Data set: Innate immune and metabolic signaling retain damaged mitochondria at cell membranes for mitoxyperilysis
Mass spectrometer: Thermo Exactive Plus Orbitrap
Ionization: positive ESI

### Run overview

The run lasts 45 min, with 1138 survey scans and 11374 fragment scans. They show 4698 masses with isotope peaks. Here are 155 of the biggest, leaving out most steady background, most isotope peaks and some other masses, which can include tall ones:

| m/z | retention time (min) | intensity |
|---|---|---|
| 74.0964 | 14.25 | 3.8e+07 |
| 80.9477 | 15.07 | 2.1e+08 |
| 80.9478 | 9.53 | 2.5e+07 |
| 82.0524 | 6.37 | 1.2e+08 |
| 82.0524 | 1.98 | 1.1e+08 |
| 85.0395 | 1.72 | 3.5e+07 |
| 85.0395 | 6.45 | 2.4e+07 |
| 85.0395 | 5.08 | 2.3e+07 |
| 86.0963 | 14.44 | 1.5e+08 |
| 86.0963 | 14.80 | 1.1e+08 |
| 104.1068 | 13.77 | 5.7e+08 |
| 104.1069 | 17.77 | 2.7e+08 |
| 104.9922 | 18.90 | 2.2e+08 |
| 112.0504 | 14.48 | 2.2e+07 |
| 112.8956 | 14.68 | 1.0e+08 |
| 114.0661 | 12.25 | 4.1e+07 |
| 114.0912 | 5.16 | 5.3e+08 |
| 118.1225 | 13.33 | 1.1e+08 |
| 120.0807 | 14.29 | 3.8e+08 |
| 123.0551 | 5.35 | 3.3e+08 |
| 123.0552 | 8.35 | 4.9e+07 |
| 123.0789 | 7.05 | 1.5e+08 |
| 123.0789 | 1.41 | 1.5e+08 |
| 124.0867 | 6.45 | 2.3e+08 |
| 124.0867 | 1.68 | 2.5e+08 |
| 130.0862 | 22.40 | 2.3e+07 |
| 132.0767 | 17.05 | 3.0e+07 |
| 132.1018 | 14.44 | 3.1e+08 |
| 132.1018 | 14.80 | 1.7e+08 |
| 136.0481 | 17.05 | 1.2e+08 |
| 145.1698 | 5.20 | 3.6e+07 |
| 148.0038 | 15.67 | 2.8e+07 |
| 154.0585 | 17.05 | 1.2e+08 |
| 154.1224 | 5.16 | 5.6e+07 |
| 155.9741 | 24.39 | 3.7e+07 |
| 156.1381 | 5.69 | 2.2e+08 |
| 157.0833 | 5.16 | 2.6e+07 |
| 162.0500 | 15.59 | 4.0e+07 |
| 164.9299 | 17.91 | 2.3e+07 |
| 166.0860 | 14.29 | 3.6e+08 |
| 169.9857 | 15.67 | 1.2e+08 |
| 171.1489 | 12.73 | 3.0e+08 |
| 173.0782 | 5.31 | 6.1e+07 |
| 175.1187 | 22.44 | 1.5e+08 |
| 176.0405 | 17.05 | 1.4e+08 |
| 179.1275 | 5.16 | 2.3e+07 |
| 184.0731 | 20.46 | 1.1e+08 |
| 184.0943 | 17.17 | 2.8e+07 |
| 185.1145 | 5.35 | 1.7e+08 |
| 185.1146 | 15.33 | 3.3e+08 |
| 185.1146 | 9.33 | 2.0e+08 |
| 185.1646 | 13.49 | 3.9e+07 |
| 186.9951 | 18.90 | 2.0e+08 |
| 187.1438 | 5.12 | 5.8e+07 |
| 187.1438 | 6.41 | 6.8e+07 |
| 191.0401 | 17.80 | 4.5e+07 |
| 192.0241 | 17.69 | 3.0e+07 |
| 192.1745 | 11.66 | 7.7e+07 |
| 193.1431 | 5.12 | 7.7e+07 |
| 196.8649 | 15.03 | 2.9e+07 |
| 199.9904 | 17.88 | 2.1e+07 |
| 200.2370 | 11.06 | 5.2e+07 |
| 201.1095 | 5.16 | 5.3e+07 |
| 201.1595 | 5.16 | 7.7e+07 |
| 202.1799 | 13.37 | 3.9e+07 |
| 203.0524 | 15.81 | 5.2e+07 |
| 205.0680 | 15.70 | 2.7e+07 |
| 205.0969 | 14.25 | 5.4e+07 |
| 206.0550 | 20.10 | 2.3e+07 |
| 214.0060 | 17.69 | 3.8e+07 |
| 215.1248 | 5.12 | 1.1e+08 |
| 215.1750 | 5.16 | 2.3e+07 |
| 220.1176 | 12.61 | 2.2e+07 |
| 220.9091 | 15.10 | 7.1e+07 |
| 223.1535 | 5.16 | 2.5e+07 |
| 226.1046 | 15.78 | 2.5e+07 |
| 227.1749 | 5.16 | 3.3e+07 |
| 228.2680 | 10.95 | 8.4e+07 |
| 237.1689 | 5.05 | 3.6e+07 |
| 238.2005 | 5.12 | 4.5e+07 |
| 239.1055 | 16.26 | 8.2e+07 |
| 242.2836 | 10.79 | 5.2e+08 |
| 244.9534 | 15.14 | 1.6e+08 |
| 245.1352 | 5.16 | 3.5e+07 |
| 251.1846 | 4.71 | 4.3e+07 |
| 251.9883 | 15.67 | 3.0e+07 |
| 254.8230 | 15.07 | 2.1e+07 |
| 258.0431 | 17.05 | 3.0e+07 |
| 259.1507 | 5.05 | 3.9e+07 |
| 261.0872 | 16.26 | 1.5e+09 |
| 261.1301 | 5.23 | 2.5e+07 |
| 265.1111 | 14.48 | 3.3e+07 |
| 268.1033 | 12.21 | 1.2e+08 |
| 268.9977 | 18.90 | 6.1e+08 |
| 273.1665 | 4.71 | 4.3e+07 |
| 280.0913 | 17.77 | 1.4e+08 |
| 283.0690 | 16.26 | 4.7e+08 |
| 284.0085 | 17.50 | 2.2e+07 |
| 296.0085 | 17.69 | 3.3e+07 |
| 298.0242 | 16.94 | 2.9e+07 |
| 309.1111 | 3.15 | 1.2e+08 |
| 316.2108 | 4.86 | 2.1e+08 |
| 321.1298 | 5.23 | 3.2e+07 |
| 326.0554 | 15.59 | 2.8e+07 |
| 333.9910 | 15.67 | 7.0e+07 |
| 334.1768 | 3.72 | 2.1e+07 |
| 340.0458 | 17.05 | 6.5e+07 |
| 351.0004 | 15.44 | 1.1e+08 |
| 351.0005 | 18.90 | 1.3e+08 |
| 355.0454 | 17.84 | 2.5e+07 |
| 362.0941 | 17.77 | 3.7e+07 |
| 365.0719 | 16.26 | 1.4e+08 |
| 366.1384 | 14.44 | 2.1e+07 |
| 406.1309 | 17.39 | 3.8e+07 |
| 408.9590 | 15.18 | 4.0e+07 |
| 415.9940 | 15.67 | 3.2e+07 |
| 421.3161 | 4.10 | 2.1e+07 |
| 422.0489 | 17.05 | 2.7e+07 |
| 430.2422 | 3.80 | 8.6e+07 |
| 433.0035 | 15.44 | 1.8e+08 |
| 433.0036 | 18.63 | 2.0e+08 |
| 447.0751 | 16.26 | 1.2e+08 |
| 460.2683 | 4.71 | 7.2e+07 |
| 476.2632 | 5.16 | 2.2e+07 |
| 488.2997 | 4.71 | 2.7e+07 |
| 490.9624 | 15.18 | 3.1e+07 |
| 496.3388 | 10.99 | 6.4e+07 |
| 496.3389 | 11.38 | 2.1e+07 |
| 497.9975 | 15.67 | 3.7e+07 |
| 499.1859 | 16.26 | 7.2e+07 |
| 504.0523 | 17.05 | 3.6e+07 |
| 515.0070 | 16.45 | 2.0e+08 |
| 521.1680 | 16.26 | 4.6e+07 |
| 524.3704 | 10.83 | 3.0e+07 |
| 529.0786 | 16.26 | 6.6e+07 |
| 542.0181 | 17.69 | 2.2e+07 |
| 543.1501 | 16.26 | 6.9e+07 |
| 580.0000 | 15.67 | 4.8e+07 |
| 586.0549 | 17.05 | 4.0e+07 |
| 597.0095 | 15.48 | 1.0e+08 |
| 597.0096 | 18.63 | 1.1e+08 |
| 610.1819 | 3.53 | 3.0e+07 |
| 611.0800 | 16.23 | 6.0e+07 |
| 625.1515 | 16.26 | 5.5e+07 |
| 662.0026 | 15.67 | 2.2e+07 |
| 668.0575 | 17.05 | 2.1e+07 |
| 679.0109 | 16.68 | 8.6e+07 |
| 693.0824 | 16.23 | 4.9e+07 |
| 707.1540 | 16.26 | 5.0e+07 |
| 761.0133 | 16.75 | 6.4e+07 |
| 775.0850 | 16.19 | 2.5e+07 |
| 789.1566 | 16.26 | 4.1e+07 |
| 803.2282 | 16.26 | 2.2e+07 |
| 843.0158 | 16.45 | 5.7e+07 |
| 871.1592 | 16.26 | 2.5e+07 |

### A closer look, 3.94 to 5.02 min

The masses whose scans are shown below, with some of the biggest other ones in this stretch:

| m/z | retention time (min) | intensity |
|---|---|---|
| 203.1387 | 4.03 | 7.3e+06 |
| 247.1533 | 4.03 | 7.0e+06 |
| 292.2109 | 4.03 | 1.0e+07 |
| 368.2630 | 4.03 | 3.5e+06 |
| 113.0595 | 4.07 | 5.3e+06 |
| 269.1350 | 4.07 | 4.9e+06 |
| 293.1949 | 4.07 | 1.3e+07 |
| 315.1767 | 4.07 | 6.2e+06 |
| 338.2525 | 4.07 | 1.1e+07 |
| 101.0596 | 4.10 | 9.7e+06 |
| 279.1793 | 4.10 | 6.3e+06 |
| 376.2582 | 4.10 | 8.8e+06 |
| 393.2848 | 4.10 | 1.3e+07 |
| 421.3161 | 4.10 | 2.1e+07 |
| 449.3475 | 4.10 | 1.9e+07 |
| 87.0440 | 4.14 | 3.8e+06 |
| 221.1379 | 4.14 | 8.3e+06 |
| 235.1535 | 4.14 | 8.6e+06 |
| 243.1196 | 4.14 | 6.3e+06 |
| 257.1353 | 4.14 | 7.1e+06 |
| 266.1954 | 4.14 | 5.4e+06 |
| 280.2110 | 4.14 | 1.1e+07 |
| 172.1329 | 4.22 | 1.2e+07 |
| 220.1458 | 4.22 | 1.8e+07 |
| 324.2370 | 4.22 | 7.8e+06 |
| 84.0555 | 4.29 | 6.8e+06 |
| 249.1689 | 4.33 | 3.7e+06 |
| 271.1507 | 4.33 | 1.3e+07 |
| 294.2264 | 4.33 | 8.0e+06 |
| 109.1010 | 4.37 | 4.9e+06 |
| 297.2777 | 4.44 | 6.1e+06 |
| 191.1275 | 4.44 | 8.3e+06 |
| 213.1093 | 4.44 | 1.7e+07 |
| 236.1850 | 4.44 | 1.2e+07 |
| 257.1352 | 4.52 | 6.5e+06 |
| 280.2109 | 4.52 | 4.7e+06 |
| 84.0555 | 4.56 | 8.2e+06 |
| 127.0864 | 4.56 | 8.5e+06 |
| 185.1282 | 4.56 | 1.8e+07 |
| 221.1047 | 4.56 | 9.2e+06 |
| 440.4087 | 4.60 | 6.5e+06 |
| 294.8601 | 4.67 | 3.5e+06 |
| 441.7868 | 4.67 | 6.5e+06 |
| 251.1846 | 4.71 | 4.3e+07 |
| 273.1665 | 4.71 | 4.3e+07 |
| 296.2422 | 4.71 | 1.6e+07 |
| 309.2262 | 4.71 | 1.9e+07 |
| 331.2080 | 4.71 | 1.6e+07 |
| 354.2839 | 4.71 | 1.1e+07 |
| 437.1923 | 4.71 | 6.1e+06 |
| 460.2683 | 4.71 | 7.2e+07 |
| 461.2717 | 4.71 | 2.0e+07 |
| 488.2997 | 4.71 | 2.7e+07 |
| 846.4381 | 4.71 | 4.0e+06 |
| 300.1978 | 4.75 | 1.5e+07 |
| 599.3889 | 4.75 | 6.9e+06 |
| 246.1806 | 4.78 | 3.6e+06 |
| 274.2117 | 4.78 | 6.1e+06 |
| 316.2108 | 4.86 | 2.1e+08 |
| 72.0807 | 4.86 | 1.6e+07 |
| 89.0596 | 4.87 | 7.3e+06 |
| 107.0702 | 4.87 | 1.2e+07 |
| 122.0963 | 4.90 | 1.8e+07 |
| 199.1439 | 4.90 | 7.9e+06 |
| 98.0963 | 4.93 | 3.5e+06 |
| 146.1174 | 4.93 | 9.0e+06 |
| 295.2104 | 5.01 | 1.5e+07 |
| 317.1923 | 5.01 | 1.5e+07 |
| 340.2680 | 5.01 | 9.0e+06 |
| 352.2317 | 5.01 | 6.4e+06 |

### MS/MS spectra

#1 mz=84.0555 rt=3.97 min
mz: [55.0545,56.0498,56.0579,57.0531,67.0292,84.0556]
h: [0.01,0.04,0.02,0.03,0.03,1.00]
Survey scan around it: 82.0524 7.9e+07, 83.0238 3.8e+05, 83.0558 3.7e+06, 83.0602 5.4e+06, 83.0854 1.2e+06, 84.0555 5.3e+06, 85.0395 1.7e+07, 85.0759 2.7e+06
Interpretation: C3H6N3+; most likely C3H5N3 as [M+H]+. No structure assigned.

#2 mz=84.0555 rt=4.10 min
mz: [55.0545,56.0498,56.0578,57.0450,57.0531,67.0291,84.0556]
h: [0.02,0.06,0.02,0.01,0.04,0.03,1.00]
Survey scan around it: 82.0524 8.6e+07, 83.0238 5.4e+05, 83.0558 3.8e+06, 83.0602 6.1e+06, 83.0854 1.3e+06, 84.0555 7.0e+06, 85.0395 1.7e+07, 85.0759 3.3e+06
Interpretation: C3H6N3+; most likely C3H5N3 as [M+H]+. No structure assigned.

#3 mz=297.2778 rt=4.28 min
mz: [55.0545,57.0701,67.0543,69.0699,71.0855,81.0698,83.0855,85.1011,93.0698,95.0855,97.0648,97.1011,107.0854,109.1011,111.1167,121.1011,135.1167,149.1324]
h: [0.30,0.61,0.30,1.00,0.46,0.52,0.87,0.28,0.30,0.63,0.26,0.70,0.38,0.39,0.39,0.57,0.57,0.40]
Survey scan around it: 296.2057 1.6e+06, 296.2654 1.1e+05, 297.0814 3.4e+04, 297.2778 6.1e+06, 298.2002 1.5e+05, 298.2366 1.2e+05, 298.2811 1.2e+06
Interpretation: Tentatively the lipid FA 18:1 methyl ester (C19H36O2, [M+H]+). Confidence 0.65.
Assigned peaks: 149.1324: C11H17+; 135.1167: C10H15+; 121.1011: C9H13+; 111.1167: C8H15+; 109.1011: C8H13+; 107.0854: C8H11+; 97.1011: C7H13+; 97.0648: C6H9O+; 95.0855: C7H11+; 93.0698: C7H9+; 85.1011: C6H13+; 83.0855: C6H11+; 81.0698: C6H9+; 71.0855: C5H11+; 69.0699: C5H9+; 67.0543: C5H7+; 57.0701: C4H9+; 55.0545: C4H7+

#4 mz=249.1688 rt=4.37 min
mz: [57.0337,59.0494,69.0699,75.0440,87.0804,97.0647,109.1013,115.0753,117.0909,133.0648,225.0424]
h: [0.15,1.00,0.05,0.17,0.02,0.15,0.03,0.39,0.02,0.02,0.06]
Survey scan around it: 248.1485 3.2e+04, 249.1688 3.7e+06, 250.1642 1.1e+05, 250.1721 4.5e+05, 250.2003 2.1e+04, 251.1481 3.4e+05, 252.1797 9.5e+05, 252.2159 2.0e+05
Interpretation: C12H25O5+; most likely C12H24O5 as [M+H]+. No structure assigned. Confidence 0.98.
Assigned peaks: 115.0753: C6H11O2+; 97.0647: C6H9O+; 75.0440: C3H7O2+; 69.0699: C5H9+; 59.0494: C3H7O+; 57.0337: C3H5O+

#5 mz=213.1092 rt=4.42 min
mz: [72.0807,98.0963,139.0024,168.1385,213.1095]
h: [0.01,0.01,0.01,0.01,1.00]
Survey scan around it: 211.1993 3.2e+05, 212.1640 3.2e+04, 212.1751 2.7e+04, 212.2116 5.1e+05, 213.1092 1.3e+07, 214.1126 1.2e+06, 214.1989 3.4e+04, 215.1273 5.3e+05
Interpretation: Composition C9H18NaO4+; not identified further. This ion alone may not settle the call.

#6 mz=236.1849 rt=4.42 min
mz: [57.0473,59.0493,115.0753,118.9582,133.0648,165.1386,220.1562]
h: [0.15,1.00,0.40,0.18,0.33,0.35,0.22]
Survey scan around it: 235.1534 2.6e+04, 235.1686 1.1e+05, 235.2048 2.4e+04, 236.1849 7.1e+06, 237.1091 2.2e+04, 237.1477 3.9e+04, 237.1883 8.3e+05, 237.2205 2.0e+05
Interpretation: Best ion formula, uncertain: C11H26NO4+. Confidence 0.84.
Assigned peaks: 115.0753: C6H11O2+; 59.0493: C3H7O+

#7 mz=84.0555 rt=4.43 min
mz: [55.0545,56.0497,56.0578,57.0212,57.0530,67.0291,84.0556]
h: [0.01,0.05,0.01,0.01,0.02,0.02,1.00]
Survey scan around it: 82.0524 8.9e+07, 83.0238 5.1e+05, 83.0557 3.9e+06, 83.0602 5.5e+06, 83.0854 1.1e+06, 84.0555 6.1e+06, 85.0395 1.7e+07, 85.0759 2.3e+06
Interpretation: C3H6N3+; most likely C3H5N3 as [M+H]+. No structure assigned.

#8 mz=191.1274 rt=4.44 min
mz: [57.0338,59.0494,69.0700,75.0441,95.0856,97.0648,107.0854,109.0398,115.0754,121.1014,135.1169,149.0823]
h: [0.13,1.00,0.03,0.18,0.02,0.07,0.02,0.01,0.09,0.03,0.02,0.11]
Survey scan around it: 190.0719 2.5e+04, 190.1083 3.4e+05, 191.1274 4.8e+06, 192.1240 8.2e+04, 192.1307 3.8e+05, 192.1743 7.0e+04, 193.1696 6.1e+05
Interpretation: C9H19O4+; most likely C9H18O4 as [M+H]+. No structure assigned. Confidence 0.82.
Assigned peaks: 115.0754: C6H11O2+ (loss of C3H8O2); 97.0648: C6H9O+; 75.0441: C3H7O2+; 59.0494: C3H7O+; 57.0338: C3H5O+

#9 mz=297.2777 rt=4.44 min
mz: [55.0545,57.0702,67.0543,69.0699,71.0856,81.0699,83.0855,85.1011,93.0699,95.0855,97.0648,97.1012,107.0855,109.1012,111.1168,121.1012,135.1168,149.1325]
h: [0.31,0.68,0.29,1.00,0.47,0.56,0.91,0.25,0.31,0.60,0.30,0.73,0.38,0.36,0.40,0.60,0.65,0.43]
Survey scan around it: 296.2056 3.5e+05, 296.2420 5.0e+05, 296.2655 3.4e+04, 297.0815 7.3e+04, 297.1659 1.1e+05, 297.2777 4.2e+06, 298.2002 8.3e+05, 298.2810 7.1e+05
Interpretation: Tentatively the lipid FA 18:1 methyl ester (C19H36O2, [M+H]+). Confidence 0.65.
Assigned peaks: 149.1325: C11H17+; 135.1168: C10H15+; 121.1012: C9H13+; 111.1168: C8H15+; 109.1012: C8H13+; 107.0855: C8H11+; 97.1012: C7H13+; 97.0648: C6H9O+; 95.0855: C7H11+; 93.0699: C7H9+; 85.1011: C6H13+; 83.0855: C6H11+; 81.0699: C6H9+; 71.0856: C5H11+; 69.0699: C5H9+; 67.0543: C5H7+; 57.0702: C4H9+; 55.0545: C4H7+

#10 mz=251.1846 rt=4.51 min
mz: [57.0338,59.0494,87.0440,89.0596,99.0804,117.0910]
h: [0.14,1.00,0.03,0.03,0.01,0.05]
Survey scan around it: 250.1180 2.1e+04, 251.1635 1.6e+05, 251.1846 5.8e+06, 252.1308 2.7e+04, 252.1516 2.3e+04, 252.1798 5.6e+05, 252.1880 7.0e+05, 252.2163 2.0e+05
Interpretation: [M+H]+ of C12H26O5; best candidate, uncertain: Tetrapropylene glycol, CC(O)COC(C)COC(C)COC(C)CO. Confidence 0.52.
Assigned peaks: 117.0910: C6H13O2+; 59.0494: C3H7O+; 57.0338: C3H5O+
Chance of each structure for C12H26O5 [M+H]+: Tetrapropylene glycol, CC(O)COC(C)COC(C)COC(C)CO: 0.52; CC(O)COCC(C)OC(C)COCC(C)O: 0.07; 1-[2-[2-(2-hydroxypropoxy)propoxy]propoxy]propan-2-ol, CC(O)COCC(C)OCC(C)OCC(C)O: 0.06; 3-[3-[3-(3-hydroxypropoxy)propoxy]propoxy]propan-1-ol, OCCCOCCCOCCCOCCCO: 0.04; other: 0.31

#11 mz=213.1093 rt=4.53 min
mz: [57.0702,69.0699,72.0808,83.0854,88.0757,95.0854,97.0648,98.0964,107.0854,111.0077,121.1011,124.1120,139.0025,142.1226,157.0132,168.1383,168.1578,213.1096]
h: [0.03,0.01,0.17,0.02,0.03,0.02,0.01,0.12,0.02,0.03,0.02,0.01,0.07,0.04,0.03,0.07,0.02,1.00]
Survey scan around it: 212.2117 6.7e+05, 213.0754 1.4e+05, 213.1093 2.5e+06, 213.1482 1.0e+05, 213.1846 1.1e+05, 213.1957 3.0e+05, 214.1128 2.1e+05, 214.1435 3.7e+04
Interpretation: Elutes with scan 8, and the two masses fit one molecule, C9H18O4, as [M+H]+ there and [M+Na]+ here. The ion is then C9H18NaO4+.

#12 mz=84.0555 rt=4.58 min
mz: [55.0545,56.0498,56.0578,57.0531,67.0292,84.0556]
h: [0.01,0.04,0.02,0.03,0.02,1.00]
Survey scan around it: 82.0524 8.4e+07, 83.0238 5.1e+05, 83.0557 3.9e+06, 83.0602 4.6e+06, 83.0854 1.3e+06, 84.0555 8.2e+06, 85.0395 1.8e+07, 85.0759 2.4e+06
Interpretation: C3H6N3+; most likely C3H5N3 as [M+H]+. No structure assigned.

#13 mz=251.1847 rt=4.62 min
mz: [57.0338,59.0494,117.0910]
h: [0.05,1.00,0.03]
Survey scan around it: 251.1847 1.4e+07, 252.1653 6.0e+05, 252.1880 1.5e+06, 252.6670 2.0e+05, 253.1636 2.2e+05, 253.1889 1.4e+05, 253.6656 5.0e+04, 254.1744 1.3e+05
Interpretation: [M+H]+ of C12H26O5; best candidate, uncertain: Tetrapropylene glycol, CC(O)COC(C)COC(C)COC(C)CO. Confidence 0.53. Likely class: Organooxygen compounds.
Assigned peaks: 59.0494: C3H7O+; 57.0338: C3H5O+
Chance of each structure for C12H26O5 [M+H]+: Tetrapropylene glycol, CC(O)COC(C)COC(C)COC(C)CO: 0.53; CC(O)COCC(C)OC(C)COCC(C)O: 0.07; 1-[2-[2-(2-hydroxypropoxy)propoxy]propoxy]propan-2-ol, CC(O)COCC(C)OCC(C)OCC(C)O: 0.06; 3-[3-[3-(3-hydroxypropoxy)propoxy]propoxy]propan-1-ol, OCCCOCCCOCCCOCCCO: 0.04; other: 0.30

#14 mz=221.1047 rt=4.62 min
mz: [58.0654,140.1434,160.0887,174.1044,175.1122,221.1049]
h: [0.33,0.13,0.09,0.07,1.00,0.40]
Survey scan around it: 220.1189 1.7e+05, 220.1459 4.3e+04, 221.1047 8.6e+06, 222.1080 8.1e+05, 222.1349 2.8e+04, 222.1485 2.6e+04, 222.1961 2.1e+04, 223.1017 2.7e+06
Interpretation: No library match. Candidate ion formulas, none certain: C9H18ClN2O2+, score 0.18. Low-mass fragments fit 140.1434 C9H18N+, 58.0654 C3H8N+.

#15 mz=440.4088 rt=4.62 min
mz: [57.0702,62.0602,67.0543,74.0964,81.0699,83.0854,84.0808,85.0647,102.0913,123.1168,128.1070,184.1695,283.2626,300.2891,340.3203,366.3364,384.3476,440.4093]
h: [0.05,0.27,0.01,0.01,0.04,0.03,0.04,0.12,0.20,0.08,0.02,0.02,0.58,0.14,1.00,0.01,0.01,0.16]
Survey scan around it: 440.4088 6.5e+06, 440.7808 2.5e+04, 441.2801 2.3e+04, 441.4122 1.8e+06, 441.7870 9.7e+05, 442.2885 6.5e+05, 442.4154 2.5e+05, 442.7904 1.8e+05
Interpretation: C27H54NO3+; most likely C27H53NO3 as [M+H]+. No structure assigned. Confidence 0.98. Likely class: Fatty Acyls.
Assigned peaks: 440.4093: C27H54NO3+ precursor; 340.3203: C21H42NO2+; 300.2891: C18H38NO2+; 283.2626: C18H35O2+; 123.1168: C9H15+; 102.0913: C5H12NO+; 85.0647: C5H9O+; 84.0808: C5H10N+; 62.0602: C2H8NO+; 57.0702: C4H9+
Chance of each structure for C27H53NO3 [M+H]+: CCCCCCCCCCCCCCCC(=O)OCCN1C(C)(C)CC(O)CC1(C)C (in silico): 0.20; other: 0.80

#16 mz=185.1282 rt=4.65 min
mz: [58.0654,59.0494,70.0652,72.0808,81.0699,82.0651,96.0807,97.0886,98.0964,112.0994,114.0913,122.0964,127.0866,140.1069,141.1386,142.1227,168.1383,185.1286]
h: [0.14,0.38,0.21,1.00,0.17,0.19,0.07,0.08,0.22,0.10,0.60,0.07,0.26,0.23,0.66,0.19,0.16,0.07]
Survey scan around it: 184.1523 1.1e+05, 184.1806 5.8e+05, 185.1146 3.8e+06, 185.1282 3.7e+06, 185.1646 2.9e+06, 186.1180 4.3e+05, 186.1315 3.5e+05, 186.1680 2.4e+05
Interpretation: Best ion formula, uncertain: C9H17N2O2+. Confidence 0.80. The spectrum may be mixed.
Assigned peaks: 185.1286: C9H17N2O2+ precursor; 142.1227: C8H16NO+ (loss of HNCO); 141.1386: C8H17N2+ (loss of CO2); 140.1069: C8H14NO+ (loss of CH3NO); 127.0866: C6H11N2O+ (loss of C3H6O); 122.0964: C8H12N+ (loss of CH5NO2); 114.0913: C6H12NO+ (loss of C3H5NO); 98.0964: C6H12N+ (loss of C3H5NO2); 96.0807: C6H10N+ (loss of C3H7NO2); 82.0651: C5H8N+; 81.0699: C6H9+; 72.0808: C4H10N+; 70.0652: C4H8N+; 59.0494: C3H7O+; 58.0654: C3H8N+

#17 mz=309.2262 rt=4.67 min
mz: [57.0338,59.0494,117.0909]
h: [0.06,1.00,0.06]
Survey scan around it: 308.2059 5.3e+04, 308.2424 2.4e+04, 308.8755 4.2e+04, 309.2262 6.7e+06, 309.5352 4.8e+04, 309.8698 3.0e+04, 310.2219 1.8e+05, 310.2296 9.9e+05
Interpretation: C15H33O6+; most likely C15H32O6 as [M+H]+. No structure assigned. Confidence 1.00. Likely class: Organooxygen compounds.
Assigned peaks: 117.0909: C6H13O2+; 59.0494: C3H7O+; 57.0338: C3H5O+
Chance of each structure for C15H32O6 [M+H]+: PPG (5), CC(O)COC(C)COC(C)COC(C)COC(C)CO: 0.28; CC(O)COCC(C)OC(C)COCC(C)OC(C)CO: 0.08; CC(O)COC(C)COCC(C)OCC(C)OCC(C)O: 0.04; OCCCOCCCOCCCOCCCOCCCO: 0.03; other: 0.57

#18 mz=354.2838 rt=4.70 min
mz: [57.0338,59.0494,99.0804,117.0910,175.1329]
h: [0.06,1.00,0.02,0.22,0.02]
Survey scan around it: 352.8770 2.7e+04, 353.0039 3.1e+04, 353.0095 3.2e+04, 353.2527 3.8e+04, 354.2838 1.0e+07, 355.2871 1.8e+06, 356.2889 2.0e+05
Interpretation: C17H40NO6+; most likely C17H36O6 as [M+NH4]+. No structure assigned. Confidence 0.96.
Assigned peaks: 117.0910: C6H13O2+; 59.0494: C3H7O+; 57.0338: C3H5O+
Chance of each structure for C17H36O6 [M+NH4]+: CCOCC(C)OCC(C)OCC(C)OCC(C)OCC(C)O: 0.46; CCOC(C)COC(C)COC(C)COC(C)COC(C)CO: 0.29; other: 0.25

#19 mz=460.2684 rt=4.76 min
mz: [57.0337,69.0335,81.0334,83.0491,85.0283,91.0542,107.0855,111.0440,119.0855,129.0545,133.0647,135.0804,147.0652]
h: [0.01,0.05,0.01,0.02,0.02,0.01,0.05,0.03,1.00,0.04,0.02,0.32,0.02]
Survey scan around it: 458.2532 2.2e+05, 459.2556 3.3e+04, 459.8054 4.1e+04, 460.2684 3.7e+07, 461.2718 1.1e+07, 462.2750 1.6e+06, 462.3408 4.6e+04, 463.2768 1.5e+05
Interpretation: Level 4: C26H38NO6+.
Assigned peaks: 135.0804: C9H11O+; 129.0545: C6H9O3+; 119.0855: C9H11+; 107.0855: C8H11+; 69.0335: C4H5O+

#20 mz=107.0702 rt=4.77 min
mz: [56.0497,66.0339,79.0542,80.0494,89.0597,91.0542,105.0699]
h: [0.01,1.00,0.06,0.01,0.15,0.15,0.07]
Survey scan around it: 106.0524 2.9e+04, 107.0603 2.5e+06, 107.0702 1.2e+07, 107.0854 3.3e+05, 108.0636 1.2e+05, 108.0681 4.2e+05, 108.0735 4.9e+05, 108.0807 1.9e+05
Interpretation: Composition C4H11O3+; not identified further. Some main peaks are unassigned, so the spectrum may be mixed.

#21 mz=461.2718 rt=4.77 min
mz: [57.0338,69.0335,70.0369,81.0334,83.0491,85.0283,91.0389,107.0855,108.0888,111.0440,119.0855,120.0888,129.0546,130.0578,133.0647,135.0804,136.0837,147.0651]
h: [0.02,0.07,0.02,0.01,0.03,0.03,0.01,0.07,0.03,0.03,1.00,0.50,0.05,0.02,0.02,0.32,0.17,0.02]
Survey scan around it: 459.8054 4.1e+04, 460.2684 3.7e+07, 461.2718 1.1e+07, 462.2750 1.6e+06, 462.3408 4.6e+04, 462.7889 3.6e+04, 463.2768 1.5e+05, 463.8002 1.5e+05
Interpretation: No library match. No confident formula. Low-mass fragments fit 135.0804 C9H11O+, 119.0855 C9H11+, 107.0855 C8H11+, 69.0335 C4H5O+.

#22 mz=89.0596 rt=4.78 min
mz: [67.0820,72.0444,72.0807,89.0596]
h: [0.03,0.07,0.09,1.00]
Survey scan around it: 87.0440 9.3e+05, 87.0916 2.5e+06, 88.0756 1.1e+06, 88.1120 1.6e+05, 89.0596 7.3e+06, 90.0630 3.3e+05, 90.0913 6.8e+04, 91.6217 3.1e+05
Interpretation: Best ion formula, uncertain: C4H9O2+.

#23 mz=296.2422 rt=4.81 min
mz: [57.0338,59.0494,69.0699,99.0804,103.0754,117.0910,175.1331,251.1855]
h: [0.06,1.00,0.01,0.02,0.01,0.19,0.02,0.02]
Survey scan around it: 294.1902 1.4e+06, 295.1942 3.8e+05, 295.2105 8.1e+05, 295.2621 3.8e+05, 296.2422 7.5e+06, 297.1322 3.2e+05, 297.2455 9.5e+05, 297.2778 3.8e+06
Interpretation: C14H34NO5+; most likely C14H30O5 as [M+NH4]+. No structure assigned. Confidence 0.71.
Assigned peaks: 117.0910: C6H13O2+; 59.0494: C3H7O+; 57.0338: C3H5O+
Chance of each structure for C14H30O5 [M+NH4]+: CCOCC(C)OCC(C)OCC(C)OCC(C)O: 0.27; 2-[2-[2-(2-ethoxypropoxy)propoxy]propoxy]propan-1-ol, CCOC(C)COC(C)COC(C)COC(C)CO: 0.08; CCOCCCOCCCOCCCOCCCO (in silico): 0.03; other: 0.62

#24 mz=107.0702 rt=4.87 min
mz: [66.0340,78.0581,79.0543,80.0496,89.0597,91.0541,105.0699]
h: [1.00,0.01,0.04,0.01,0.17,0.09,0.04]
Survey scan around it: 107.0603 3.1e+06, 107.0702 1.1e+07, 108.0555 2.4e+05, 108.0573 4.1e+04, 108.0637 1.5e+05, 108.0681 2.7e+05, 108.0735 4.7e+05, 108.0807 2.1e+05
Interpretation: Composition C4H11O3+; not identified further. Some main peaks are unassigned, so the spectrum may be mixed.

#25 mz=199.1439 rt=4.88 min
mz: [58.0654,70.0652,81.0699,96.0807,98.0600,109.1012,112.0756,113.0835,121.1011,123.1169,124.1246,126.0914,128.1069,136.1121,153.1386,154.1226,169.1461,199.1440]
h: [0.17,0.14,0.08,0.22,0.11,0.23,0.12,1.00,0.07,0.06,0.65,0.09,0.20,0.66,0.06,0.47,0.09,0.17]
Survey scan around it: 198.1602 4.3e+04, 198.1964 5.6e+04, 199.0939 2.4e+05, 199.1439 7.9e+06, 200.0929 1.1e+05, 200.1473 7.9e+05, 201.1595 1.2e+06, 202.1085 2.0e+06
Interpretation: Composition C10H19N2O2+; not identified further. Confidence 0.93.
Assigned peaks: 199.1440: C10H19N2O2+ precursor; 154.1226: C9H16NO+ (loss of CH3NO); 153.1386: C9H17N2+ (loss of CH2O2); 136.1121: C9H14N+ (loss of CH5NO2); 128.1069: C7H14NO+ (loss of C3H5NO); 126.0914: C7H12NO+ (loss of C3H7NO); 123.1169: C9H15+ (loss of CH4N2O2); 121.1011: C9H13+ (loss of CH6N2O2); 112.0756: C6H10NO+ (loss of C4H9NO); 109.1012: C8H13+ (loss of C2H6N2O2); 98.0600: C5H8NO+; 96.0807: C6H10N+; 81.0699: C6H9+; 70.0652: C4H8N+; 58.0654: C3H8N+

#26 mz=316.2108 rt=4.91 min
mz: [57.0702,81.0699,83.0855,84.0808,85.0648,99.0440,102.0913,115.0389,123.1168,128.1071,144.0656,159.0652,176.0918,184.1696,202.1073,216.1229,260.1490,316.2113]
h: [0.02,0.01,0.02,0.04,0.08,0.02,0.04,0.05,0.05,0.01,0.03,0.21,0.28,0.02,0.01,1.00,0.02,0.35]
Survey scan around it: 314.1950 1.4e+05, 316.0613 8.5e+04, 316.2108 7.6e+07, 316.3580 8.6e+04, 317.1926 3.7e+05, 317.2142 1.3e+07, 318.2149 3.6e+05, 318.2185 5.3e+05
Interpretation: [M+H]+ of C16H29NO5; best candidate, uncertain: COC(=O)CCC(=O)OCCN1C(C)(C)CC(O)CC1(C)C. Confidence 0.66.
Assigned peaks: 316.2113: C16H30NO5+ precursor; 216.1229: C10H18NO4+; 176.0918: C7H14NO4+; 159.0652: C7H11O4+; 123.1168: C9H15+; 115.0389: C5H7O3+; 85.0648: C5H9O+
Chance of each structure for C16H29NO5 [M+H]+: COC(=O)CCC(=O)OCCN1C(C)(C)CC(O)CC1(C)C: 0.66; C=C(CC(=O)OC)OOCCN1C(C)(C)CC(O)CC1(C)C: 0.06; COC(=O)CCC(=O)OCCN1C(C)(C)CCC(O)C1(C)C: 0.03; other: 0.25

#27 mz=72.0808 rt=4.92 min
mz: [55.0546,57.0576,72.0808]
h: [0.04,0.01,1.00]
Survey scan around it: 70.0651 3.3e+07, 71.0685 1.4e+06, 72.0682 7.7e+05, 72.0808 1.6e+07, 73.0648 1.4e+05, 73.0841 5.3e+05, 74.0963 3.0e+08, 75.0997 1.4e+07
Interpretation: Composition C4H10N+; not identified further. Confidence 1.00.
Assigned peaks: 72.0808: C4H10N+ precursor; 55.0546: C4H7+ (loss of NH3)

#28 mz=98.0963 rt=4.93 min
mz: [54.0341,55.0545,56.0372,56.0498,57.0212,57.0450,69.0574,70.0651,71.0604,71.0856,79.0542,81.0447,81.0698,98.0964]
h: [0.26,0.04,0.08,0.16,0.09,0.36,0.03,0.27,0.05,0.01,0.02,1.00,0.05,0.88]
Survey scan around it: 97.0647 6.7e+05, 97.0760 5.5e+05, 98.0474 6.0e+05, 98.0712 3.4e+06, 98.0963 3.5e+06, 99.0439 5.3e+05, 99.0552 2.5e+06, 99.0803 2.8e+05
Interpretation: C6H12N+; most likely C6H11N as [M+H]+. No structure assigned. The spectrum may be mixed.

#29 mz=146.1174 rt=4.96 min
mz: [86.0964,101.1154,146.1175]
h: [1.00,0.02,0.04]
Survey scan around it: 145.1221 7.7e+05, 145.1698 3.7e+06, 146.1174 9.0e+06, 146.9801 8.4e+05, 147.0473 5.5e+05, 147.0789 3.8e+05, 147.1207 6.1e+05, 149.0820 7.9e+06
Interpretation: Composition C7H16NO2+; not identified further. Confidence 0.95. Likely class: Carboxylic acids and derivatives.
Assigned peaks: 146.1175: C7H16NO2+ precursor; 86.0964: C5H12N+ (loss of C2H4O2)

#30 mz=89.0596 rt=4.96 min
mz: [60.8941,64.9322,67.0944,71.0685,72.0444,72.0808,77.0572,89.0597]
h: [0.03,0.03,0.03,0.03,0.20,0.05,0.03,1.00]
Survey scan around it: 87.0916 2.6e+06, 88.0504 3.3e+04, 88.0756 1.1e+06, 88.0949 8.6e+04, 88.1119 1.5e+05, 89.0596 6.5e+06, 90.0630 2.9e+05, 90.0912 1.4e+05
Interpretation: Best ion formula, uncertain: C4H9O2+. This ion alone may not settle the call.

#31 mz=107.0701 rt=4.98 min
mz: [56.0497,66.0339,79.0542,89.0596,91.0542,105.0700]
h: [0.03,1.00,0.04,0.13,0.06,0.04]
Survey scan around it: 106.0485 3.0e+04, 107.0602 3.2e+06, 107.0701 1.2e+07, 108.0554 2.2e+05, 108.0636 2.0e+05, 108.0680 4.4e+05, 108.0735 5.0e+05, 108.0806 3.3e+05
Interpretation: Composition C4H11O3+; not identified further. Some main peaks are unassigned, so the spectrum may be mixed.

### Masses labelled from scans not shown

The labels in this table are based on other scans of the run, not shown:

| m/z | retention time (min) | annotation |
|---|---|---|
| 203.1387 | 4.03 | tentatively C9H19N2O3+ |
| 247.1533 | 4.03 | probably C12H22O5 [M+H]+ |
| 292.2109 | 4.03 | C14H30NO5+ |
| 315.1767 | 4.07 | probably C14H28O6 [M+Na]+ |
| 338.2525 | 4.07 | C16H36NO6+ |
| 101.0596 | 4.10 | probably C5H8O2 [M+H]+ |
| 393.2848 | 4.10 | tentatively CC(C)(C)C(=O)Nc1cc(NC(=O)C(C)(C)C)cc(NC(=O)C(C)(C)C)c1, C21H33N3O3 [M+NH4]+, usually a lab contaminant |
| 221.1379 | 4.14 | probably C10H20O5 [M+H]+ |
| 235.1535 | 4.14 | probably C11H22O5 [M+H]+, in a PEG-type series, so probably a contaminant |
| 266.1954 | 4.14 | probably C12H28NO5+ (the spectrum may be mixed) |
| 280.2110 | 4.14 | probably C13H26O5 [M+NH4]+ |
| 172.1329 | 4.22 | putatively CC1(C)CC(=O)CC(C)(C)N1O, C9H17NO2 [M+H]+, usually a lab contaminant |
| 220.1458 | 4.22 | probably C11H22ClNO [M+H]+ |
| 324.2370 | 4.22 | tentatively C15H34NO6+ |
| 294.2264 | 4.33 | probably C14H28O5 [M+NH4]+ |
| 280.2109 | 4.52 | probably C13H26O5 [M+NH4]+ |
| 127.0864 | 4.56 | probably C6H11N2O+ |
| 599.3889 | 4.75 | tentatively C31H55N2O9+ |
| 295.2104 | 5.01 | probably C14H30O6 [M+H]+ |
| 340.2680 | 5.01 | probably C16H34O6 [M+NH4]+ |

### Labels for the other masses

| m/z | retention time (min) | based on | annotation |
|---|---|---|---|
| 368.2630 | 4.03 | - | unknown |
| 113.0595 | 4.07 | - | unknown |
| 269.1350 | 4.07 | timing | probably [M+Na]+ of the molecule that gives 247.1533 (C12H22O5) |
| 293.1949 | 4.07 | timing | probably [M+H]+ of the molecule that gives 315.1767 (C14H28O6) |
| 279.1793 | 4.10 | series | likely an ethoxylated polymer, one of a series 44.026 Da apart in neutral mass |
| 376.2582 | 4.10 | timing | probably [M+H]+ of the molecule that gives 393.2848 (C21H33N3O3), usually a lab contaminant |
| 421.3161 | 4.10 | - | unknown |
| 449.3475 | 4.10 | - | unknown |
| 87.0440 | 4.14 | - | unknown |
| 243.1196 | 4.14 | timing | probably [M+Na]+ of the molecule that gives 221.1379 (C10H20O5) |
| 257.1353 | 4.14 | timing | probably [M+Na]+ of the molecule that gives 235.1535 (C11H22O5), in a PEG-type series, so probably a contaminant |
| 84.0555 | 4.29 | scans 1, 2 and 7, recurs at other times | probably C3H5N3 [M+H]+ (perhaps background, or a peak's tail) |
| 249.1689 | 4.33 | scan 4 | probably C12H24O5 [M+H]+ |
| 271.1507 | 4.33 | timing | probably [M+Na]+ of the molecule that gives 249.1689 (C12H24O5) |
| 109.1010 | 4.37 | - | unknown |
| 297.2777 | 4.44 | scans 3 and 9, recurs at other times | tentatively FA 18:1 methyl ester, C19H36O2 [M+H]+ (perhaps background, or a peak's tail) |
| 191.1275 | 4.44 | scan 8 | probably C9H18O4 [M+H]+, in a PEG-type series, so probably a contaminant |
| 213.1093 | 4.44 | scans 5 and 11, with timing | probably [M+Na]+ of the molecule that gives 191.1275 (C9H18O4), in a PEG-type series, so probably a contaminant |
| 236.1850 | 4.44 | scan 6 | tentatively C11H26NO4+ |
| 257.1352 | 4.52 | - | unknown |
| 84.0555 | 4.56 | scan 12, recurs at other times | probably C3H5N3 [M+H]+ (perhaps background, or a peak's tail) |
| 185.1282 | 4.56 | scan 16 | tentatively C9H17N2O2+ (the spectrum may be mixed) |
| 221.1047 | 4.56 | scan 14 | unknown |
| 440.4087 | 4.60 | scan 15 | probably C27H53NO3 [M+H]+ |
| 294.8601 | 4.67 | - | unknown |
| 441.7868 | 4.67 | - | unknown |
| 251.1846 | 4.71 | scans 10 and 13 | tentatively Tetrapropylene glycol, C12H26O5 [M+H]+, usually a lab contaminant |
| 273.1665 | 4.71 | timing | probably [M+Na]+ of the molecule that gives 251.1846 (tentatively Tetrapropylene glycol), usually a lab contaminant |
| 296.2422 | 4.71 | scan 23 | probably C14H30O5 [M+NH4]+ |
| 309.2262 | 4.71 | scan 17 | probably C15H32O6 [M+H]+ |
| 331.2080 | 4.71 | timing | probably [M+Na]+ of the molecule that gives 309.2262 (C15H32O6) |
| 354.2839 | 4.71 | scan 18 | probably C17H36O6 [M+NH4]+ |
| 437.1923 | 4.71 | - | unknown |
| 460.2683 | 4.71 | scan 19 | C26H38NO6+ |
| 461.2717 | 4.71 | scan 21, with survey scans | probably an isotope peak of 460.2683 |
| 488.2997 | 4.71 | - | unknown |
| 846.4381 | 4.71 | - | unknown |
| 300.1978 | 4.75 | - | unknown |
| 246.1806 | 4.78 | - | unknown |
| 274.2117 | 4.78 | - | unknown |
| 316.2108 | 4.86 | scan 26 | tentatively COC(=O)CCC(=O)OCCN1C(C)(C)CC(O)CC1(C)C, C16H29NO5 [M+H]+, usually a lab contaminant |
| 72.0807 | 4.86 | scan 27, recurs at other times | C4H10N+ (perhaps background, or a peak's tail) |
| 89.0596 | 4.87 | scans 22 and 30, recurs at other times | tentatively C4H9O2+ (perhaps background, or a peak's tail) |
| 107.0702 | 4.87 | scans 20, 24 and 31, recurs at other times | probably C4H11O3+ (the spectrum may be mixed) (perhaps background, or a peak's tail) |
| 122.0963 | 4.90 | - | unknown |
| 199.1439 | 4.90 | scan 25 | C10H19N2O2+ |
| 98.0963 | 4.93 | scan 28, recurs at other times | probably C6H11N [M+H]+ (the spectrum may be mixed) (perhaps background, or a peak's tail) |
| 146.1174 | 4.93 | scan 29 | C7H16NO2+ |
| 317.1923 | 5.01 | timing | probably [M+Na]+ of the molecule that gives 295.2104 (C14H30O6) |
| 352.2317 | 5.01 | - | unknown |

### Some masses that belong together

- At 4.03 min, 2 masses probably come from one molecule, C12H22O5: 247.1533 [M+H]+ and 269.1350 [M+Na]+.
- At 4.07 min, 2 masses probably come from one molecule, C14H28O6: 315.1767 [M+Na]+ and 293.1949 [M+H]+.
- At 4.10 min, 2 masses probably come from one molecule, tentatively CC(C)(C)C(=O)Nc1cc(NC(=O)C(C)(C)C)cc(NC(=O)C(C)(C)C)c1 (C21H33N3O3), usually a lab contaminant: 393.2848 [M+NH4]+ and 376.2582 [M+H]+.
- At 4.14 min, 2 masses probably come from one molecule, C11H22O5, in a PEG-type series, so probably a contaminant: 235.1535 [M+H]+ and 257.1353 [M+Na]+.
- At 4.14 min, 2 masses probably come from one molecule, C10H20O5: 221.1379 [M+H]+ and 243.1196 [M+Na]+.
- At 4.33 min, 2 masses probably come from one molecule, C12H24O5: 249.1689 [M+H]+ and 271.1507 [M+Na]+.
- At 4.44 min, 2 masses probably come from one molecule, C9H18O4, in a PEG-type series, so probably a contaminant: 191.1275 [M+H]+ and 213.1093 [M+Na]+.
- At 4.71 min, 2 masses probably come from one molecule, tentatively Tetrapropylene glycol (C12H26O5), usually a lab contaminant: 251.1846 [M+H]+ and 273.1665 [M+Na]+.
- At 4.71 min, 2 masses probably come from one molecule, C15H32O6: 309.2262 [M+H]+ and 331.2080 [M+Na]+.
- At 5.01 min, 2 masses probably come from one molecule, C14H30O6: 295.2104 [M+H]+ and 317.1923 [M+Na]+.